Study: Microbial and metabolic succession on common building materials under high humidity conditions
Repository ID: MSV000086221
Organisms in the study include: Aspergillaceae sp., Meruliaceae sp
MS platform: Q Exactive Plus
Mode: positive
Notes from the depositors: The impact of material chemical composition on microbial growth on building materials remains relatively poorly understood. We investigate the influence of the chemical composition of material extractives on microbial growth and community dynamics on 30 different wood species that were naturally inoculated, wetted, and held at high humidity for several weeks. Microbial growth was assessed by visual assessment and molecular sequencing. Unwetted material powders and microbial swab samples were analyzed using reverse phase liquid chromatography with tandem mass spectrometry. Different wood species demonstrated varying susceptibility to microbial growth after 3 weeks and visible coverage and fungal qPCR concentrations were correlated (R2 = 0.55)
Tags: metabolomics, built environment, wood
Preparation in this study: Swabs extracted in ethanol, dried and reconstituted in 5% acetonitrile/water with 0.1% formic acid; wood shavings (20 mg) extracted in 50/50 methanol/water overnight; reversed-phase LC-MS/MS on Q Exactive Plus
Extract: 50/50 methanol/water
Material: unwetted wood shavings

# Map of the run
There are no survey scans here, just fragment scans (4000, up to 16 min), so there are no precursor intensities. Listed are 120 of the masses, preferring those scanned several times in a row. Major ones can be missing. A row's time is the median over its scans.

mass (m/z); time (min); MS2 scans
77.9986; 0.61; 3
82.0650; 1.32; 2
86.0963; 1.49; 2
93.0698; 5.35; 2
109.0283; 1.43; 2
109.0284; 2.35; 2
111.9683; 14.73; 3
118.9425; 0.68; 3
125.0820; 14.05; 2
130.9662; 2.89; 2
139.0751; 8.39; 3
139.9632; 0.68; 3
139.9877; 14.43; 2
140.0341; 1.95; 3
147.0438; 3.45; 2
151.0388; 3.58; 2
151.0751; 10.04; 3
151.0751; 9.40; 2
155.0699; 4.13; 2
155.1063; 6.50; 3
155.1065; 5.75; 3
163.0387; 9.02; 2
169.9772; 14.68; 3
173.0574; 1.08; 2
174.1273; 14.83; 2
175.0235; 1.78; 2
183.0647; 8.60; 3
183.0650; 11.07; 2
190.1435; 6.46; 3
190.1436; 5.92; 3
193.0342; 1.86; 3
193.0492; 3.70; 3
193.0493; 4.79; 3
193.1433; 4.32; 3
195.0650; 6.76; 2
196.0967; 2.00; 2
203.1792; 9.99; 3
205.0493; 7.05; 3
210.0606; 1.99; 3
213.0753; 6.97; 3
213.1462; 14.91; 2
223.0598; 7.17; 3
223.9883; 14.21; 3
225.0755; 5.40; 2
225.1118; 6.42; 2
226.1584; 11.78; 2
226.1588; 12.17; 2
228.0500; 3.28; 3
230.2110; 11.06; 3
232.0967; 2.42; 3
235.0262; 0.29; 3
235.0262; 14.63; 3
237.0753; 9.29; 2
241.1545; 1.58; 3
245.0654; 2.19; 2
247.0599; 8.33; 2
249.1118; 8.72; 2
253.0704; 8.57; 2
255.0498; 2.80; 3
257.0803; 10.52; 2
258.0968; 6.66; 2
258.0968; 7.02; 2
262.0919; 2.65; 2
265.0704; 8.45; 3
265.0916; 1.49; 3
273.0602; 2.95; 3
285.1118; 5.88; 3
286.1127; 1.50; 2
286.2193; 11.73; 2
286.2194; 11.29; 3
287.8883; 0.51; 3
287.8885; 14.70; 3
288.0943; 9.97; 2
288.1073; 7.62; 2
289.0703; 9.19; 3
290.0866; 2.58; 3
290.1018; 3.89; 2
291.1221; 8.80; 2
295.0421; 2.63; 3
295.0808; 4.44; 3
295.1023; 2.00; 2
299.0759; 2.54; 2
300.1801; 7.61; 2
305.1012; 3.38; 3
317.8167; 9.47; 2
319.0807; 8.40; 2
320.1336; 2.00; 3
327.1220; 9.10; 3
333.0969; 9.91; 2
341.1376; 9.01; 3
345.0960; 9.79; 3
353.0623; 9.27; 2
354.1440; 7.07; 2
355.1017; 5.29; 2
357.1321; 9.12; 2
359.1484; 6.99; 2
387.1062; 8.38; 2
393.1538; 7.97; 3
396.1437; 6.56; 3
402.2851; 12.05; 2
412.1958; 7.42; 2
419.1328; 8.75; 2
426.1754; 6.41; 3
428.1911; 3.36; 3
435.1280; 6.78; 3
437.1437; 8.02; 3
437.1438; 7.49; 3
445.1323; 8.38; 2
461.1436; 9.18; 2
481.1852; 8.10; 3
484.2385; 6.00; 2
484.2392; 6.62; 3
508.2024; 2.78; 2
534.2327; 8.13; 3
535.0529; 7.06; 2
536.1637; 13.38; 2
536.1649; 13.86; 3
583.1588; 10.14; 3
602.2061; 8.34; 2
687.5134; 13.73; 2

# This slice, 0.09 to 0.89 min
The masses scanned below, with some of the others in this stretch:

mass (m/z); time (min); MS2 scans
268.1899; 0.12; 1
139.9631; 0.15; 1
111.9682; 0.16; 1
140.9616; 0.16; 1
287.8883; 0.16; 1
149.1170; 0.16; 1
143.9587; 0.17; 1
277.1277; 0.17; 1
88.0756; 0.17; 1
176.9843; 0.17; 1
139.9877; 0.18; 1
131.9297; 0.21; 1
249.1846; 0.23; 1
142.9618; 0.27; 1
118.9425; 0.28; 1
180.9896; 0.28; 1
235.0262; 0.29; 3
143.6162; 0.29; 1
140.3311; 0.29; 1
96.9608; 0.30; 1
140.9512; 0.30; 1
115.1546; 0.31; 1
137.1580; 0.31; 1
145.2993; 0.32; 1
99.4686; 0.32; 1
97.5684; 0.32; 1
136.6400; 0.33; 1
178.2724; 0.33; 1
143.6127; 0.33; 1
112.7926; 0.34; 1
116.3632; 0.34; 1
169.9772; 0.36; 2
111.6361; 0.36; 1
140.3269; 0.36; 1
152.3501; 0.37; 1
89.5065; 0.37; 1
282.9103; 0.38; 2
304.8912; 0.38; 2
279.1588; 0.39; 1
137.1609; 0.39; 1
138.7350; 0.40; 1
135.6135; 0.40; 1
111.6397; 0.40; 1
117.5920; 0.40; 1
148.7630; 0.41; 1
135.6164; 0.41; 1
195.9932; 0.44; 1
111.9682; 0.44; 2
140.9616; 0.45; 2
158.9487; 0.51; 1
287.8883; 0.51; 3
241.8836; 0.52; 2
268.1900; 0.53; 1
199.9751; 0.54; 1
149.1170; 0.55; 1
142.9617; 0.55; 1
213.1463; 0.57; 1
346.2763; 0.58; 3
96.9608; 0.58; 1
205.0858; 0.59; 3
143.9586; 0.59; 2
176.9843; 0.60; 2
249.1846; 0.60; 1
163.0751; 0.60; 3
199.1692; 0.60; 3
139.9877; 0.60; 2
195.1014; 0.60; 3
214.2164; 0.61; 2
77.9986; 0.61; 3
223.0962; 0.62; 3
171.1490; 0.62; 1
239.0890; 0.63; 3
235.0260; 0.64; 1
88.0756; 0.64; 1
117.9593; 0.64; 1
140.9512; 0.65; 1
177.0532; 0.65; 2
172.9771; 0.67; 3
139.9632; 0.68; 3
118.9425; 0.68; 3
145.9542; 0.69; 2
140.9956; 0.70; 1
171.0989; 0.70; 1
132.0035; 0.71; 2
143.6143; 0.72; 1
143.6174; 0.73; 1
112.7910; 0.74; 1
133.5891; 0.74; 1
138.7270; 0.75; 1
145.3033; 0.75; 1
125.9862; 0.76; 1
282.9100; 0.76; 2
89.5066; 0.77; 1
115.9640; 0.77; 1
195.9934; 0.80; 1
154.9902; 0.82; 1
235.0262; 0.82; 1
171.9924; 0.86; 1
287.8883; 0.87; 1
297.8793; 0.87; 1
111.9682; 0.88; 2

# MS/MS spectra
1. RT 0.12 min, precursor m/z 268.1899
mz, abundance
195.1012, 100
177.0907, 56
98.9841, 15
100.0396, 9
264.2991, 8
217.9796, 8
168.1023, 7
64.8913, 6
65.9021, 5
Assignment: Composition C15H26NO3+; not identified further.
Fragment ions: m/z 195.1012 C11H15O3+ (loss of C4H11N); m/z 168.1023 C9H14NO2+ (loss of C6H12O)

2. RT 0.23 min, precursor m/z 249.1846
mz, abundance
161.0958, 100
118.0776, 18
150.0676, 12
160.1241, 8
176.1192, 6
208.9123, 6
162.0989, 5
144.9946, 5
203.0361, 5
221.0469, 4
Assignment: Composition C16H25O2+; not identified further. May be an in-source fragment.
Fragment ions: m/z 161.0958 C11H13O+ (loss of C5H12O); m/z 150.0676 C9H10O2+•; m/z 118.0776 C9H10+•

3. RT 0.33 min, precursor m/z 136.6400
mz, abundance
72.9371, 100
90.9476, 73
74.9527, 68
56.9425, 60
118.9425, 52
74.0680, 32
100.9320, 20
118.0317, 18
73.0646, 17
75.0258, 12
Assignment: No confident formula. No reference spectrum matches.

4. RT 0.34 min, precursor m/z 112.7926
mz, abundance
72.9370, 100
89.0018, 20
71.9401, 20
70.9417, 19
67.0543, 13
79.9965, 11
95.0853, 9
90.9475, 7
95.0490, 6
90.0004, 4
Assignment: No confident formula. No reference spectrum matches.

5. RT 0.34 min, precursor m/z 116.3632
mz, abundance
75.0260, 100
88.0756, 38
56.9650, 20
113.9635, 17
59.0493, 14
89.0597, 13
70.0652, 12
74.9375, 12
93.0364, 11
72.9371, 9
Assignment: No confident formula. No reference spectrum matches.

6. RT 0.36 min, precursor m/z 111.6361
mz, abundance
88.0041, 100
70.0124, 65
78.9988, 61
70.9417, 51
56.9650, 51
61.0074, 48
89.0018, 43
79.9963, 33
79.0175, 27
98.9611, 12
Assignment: No confident formula. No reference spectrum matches.

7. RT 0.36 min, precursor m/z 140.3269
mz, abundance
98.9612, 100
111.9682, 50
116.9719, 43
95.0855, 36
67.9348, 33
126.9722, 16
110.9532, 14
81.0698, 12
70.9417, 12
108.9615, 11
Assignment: No confident formula. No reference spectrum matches.

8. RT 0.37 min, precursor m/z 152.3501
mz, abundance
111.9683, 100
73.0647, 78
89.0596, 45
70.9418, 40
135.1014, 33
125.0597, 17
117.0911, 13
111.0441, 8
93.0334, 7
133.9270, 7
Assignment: No confident formula. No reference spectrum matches.

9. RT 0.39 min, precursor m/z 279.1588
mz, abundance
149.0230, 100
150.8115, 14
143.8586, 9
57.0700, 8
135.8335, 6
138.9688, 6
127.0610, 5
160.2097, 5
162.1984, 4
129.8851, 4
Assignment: Likely formula C16H22O4 ([M+H]+, ion C16H23O4+). Likely class: Benzene and substituted derivatives.
Ranked candidates for C16H22O4 [M+H]+: Dibutyl phthalate, CCCCOC(=O)c1ccccc1C(=O)OCCCC 43%; Diisobutyl phthalate, CC(C)COC(=O)c1ccccc1C(=O)OCC(C)C 8%; MEHP, CCCCC(CC)COC(=O)c1ccccc1C(=O)O 4%; Octyl hydrogen phthalate, CCCCCCCCOC(=O)c1ccccc1C(=O)O 4%; none of these 41%
Fragment ions: m/z 149.0230 C8H5O3+ (loss of C8H18O); m/z 57.0700 C4H9+

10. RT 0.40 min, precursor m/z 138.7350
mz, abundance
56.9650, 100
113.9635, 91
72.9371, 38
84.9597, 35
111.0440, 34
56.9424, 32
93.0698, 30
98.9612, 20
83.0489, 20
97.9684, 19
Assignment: Reads as inorganic or metal-containing ion.

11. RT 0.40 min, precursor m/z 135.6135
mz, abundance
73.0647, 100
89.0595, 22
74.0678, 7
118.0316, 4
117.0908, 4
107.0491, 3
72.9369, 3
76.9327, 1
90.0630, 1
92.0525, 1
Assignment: No confident formula. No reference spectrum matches.

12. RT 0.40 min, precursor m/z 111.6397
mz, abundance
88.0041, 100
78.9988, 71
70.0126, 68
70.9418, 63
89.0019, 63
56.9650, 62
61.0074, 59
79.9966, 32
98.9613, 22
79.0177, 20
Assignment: No confident formula. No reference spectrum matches.

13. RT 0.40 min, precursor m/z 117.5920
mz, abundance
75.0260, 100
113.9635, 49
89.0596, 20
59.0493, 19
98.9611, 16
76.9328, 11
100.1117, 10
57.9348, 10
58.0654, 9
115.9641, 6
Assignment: No confident formula. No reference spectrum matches.

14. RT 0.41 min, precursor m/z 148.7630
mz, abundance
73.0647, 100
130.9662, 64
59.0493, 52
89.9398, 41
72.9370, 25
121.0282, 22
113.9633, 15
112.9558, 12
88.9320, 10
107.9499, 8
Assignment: No confident formula. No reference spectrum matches.

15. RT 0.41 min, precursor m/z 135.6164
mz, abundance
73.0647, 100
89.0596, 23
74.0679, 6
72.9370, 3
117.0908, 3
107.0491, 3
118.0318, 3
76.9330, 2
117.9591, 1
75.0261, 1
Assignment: No confident formula. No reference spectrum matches.

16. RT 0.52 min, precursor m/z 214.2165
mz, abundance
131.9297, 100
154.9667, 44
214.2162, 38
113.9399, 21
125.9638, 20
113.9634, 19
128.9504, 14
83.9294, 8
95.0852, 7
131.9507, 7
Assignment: Ion formula probably C13H28NO+. This spectrum alone may not be enough to confirm it. Some main peaks are unassigned, so the spectrum may be mixed.

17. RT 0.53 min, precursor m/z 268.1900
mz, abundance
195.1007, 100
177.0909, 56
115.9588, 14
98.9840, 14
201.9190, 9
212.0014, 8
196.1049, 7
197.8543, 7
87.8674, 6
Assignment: Composition C15H26NO3+; not identified further.
Fragment ions: m/z 195.1007 C11H15O3+ (loss of C4H11N)

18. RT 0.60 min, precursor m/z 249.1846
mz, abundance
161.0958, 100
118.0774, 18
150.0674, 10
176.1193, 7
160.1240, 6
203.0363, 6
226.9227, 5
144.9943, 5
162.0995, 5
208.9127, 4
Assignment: Composition C16H25O2+; not identified further. Likely class: Organooxygen compounds. May be an in-source fragment.
Fragment ions: m/z 161.0958 C11H13O+ (loss of C5H12O); m/z 150.0674 C9H10O2+•; m/z 118.0774 C9H10+•

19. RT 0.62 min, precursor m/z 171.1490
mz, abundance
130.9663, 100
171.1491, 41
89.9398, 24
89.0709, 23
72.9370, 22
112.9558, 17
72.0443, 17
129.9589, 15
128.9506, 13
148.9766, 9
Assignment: Ion formula probably C9H19N2O+. This spectrum alone may not be enough to confirm it. Some main peaks are unassigned, so the spectrum may be mixed.

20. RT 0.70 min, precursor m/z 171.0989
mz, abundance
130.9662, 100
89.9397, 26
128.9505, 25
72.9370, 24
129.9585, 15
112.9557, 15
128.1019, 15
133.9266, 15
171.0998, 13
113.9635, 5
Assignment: Composition C7H16NaO3+; not identified further. Another ion of the same compound would help confirm this. Some main peaks are unassigned, so the spectrum may be mixed.

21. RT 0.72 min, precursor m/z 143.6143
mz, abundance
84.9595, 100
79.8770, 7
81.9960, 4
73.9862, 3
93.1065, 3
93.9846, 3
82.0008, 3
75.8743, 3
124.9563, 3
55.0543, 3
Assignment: Reads as inorganic or metal-containing ion.

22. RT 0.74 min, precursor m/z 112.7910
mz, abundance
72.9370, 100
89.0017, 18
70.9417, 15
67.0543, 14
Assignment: Reads as inorganic or metal-containing ion.

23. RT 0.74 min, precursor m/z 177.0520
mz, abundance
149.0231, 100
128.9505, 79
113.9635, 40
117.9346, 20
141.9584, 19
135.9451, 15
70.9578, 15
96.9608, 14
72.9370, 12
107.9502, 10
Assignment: Ion formula probably C8H10NaO3+. This spectrum alone may not be enough to confirm it. Some main peaks are unassigned, so the spectrum may be mixed.

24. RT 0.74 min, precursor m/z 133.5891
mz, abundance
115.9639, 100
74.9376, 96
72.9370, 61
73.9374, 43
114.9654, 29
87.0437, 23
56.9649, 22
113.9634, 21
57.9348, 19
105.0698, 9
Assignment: Reads as inorganic or metal-containing ion.

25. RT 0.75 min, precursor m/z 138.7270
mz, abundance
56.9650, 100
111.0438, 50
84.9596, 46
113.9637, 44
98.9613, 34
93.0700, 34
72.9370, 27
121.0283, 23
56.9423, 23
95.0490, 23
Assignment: No confident formula. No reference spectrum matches.

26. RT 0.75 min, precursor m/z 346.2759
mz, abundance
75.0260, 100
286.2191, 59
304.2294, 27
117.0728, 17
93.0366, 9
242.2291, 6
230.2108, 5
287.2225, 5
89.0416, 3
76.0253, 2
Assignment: Mass differences fit C3H6 to 304.2294. Formula candidates: C19H40NO2S+ 0.13. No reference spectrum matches.

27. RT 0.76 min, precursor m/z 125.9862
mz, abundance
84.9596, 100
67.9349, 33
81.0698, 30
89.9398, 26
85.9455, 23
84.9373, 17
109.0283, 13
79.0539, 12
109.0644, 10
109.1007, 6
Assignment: No confident formula. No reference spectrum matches.

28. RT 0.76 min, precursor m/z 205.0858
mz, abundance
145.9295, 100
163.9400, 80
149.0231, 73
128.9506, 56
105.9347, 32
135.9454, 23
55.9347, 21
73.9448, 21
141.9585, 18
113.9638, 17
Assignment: Ion formula probably C12H13O3+. Some main peaks are unassigned, so the spectrum may be mixed.

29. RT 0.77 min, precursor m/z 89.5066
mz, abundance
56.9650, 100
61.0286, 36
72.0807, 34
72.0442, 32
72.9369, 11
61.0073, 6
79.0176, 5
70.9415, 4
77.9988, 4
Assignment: No confident formula. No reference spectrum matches.

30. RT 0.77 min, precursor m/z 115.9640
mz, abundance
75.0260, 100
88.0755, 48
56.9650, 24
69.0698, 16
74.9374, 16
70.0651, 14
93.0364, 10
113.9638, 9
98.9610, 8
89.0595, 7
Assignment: No confident formula. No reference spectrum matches.

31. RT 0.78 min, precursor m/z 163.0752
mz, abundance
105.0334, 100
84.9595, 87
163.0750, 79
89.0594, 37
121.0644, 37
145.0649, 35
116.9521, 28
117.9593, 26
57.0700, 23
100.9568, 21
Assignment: Likely formula C10H10O2 ([M+H]+, ion C10H11O2+).

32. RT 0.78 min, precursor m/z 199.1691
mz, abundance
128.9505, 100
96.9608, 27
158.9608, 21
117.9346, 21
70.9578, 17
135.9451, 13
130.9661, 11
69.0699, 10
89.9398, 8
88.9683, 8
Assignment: Ion formula probably C12H23O2+. Some main peaks are unassigned, so the spectrum may be mixed.

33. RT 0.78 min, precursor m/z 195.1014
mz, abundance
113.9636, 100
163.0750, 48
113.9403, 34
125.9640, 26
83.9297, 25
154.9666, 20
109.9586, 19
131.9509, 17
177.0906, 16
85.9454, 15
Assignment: Likely formula C11H14O3 ([M+H]+, ion C11H15O3+). Some main peaks are unassigned, so the spectrum may be mixed.

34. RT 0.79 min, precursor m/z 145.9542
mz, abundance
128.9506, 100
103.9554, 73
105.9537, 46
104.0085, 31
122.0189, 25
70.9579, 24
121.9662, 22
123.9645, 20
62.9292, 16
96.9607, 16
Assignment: Reads as inorganic or metal-containing ion.

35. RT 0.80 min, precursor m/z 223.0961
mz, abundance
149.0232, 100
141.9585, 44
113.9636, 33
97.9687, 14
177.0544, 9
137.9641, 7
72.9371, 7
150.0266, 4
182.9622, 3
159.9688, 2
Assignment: [M+H]+ of C12H14O4; probably Diethyl phthalate, CCOC(=O)c1ccccc1C(=O)OCC or a near isomer. Likely class: Benzene and substituted derivatives.
Ranked candidates for C12H14O4 [M+H]+: Diethyl phthalate, CCOC(=O)c1ccccc1C(=O)OCC 48%; none of these 52%
Fragment ions: m/z 177.0544 C10H9O3+ (loss of C2H6O); m/z 149.0232 C8H5O3+ (loss of C4H10O)

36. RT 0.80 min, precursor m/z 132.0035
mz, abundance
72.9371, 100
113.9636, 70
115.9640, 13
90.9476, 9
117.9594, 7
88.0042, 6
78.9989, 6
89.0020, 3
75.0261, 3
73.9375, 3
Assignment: Reads as inorganic or metal-containing ion. A better scan would help confirm this.

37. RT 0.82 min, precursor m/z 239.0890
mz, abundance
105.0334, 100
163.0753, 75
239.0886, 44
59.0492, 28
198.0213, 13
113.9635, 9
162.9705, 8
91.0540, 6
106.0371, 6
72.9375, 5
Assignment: Tentatively Lactone G (AA-DEG), O=C1CCCCC(=O)OCCOCCO1 (C10H16O5, [M+Na]+). Another ion of the same compound would help confirm this.
Fragment ions: m/z 239.0886 C10H16NaO5+ (precursor); m/z 163.0753 C10H11O2+; m/z 105.0334 C7H5O+; m/z 91.0540 C7H7+; m/z 59.0492 C3H7O+ (loss of C7H9NaO4)

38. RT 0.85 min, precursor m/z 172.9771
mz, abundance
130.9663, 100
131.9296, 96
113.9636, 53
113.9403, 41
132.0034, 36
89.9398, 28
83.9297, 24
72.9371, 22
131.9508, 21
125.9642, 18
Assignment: Reads as inorganic or metal-containing ion.

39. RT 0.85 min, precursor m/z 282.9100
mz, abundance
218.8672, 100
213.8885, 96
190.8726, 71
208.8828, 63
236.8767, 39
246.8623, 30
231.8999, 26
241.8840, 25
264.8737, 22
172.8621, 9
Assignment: Reads as inorganic or metal-containing ion.

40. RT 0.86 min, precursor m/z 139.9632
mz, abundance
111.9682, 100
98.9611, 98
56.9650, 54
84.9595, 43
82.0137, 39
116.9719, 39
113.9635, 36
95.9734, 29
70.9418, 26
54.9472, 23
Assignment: Reads as inorganic or metal-containing ion.

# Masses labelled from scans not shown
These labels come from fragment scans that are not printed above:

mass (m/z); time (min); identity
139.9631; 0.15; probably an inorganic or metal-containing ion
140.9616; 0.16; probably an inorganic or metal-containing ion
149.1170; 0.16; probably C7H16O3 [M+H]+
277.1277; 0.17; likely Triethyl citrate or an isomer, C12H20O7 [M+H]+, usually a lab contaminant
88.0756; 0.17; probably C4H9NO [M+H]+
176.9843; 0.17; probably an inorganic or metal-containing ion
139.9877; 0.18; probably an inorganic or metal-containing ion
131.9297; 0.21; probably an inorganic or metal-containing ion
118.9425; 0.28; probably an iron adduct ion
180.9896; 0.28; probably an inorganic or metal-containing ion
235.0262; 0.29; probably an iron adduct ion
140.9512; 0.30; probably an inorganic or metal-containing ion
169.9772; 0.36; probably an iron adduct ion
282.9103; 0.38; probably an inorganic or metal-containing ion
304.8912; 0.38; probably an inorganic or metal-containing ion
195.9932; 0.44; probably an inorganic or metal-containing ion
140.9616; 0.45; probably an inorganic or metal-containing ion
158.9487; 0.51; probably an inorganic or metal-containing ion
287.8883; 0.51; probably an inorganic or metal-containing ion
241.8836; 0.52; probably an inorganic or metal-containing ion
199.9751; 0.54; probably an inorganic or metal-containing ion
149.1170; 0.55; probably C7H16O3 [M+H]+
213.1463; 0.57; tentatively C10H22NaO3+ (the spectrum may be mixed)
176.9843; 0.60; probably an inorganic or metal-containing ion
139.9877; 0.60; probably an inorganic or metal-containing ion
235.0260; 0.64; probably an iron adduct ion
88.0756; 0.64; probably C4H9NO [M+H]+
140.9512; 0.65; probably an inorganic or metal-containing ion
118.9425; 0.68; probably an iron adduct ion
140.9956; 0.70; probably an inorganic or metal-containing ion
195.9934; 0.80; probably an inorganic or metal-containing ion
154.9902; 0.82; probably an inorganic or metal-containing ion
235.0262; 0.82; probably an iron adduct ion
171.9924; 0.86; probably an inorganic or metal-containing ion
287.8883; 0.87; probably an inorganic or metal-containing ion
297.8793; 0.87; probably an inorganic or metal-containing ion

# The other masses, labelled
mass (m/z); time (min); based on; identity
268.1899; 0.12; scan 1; C15H26NO3+
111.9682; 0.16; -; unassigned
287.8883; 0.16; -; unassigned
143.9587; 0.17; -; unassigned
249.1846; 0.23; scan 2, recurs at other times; C16H25O2+ (perhaps background, or a peak's tail)
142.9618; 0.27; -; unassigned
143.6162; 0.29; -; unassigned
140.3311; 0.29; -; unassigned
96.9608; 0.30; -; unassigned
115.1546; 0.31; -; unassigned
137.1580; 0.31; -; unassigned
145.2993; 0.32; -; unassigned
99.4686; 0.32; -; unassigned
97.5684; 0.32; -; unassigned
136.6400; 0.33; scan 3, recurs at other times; unassigned (perhaps background, or a peak's tail)
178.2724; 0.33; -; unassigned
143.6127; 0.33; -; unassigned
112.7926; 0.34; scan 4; unassigned
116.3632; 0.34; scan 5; unassigned
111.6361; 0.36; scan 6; unassigned
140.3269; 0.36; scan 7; unassigned
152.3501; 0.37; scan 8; unassigned
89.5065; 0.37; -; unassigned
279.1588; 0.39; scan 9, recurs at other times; probably C16H22O4 [M+H]+ (perhaps background, or a peak's tail)
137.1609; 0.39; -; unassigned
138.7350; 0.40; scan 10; probably an inorganic or metal-containing ion
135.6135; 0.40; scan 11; unassigned
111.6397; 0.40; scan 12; unassigned
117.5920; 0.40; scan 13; unassigned
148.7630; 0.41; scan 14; unassigned
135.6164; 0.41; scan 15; unassigned
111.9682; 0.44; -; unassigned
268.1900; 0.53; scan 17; C15H26NO3+
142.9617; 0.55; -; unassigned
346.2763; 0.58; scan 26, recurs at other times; unassigned (perhaps background, or a peak's tail)
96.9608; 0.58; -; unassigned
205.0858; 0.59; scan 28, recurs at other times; tentatively C12H13O3+ (the spectrum may be mixed) (perhaps background, or a peak's tail)
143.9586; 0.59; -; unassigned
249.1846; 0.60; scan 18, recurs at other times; C16H25O2+ (perhaps background, or a peak's tail)
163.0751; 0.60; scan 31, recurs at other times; probably C10H10O2 [M+H]+ (perhaps background, or a peak's tail)
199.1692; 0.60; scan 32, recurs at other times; tentatively C12H23O2+ (the spectrum may be mixed) (perhaps background, or a peak's tail)
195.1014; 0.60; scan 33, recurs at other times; probably C11H14O3 [M+H]+ (the spectrum may be mixed) (perhaps background, or a peak's tail)
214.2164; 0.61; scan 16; tentatively C13H28NO+ (the spectrum may be mixed)
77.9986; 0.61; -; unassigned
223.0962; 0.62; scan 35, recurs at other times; likely Diethyl phthalate or an isomer, C12H14O4 [M+H]+, usually a lab contaminant (perhaps background, or a peak's tail)
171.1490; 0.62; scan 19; tentatively C9H19N2O+ (the spectrum may be mixed)
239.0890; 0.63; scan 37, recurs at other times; tentatively Lactone G (AA-DEG), C10H16O5 [M+Na]+, usually a lab contaminant (perhaps background, or a peak's tail)
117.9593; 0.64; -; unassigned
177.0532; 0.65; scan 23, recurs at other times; tentatively C8H10NaO3+ (the spectrum may be mixed) (perhaps background, or a peak's tail)
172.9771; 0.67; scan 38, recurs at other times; probably an inorganic or metal-containing ion (perhaps background, or a peak's tail)
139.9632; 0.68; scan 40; probably an inorganic or metal-containing ion
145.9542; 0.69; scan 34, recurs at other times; probably an inorganic or metal-containing ion (perhaps background, or a peak's tail)
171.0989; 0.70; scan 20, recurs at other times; probably C7H16NaO3+ (the spectrum may be mixed) (perhaps background, or a peak's tail)
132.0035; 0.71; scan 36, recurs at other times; probably an inorganic or metal-containing ion (perhaps background, or a peak's tail)
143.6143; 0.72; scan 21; probably an inorganic or metal-containing ion
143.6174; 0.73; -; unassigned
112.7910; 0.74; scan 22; probably an inorganic or metal-containing ion
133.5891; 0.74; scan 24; probably an inorganic or metal-containing ion
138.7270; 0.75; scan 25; unassigned
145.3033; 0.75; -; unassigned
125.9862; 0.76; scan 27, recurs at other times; unassigned (perhaps background, or a peak's tail)
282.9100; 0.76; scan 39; probably an inorganic or metal-containing ion
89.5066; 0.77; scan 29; unassigned
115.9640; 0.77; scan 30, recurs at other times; unassigned (perhaps background, or a peak's tail)
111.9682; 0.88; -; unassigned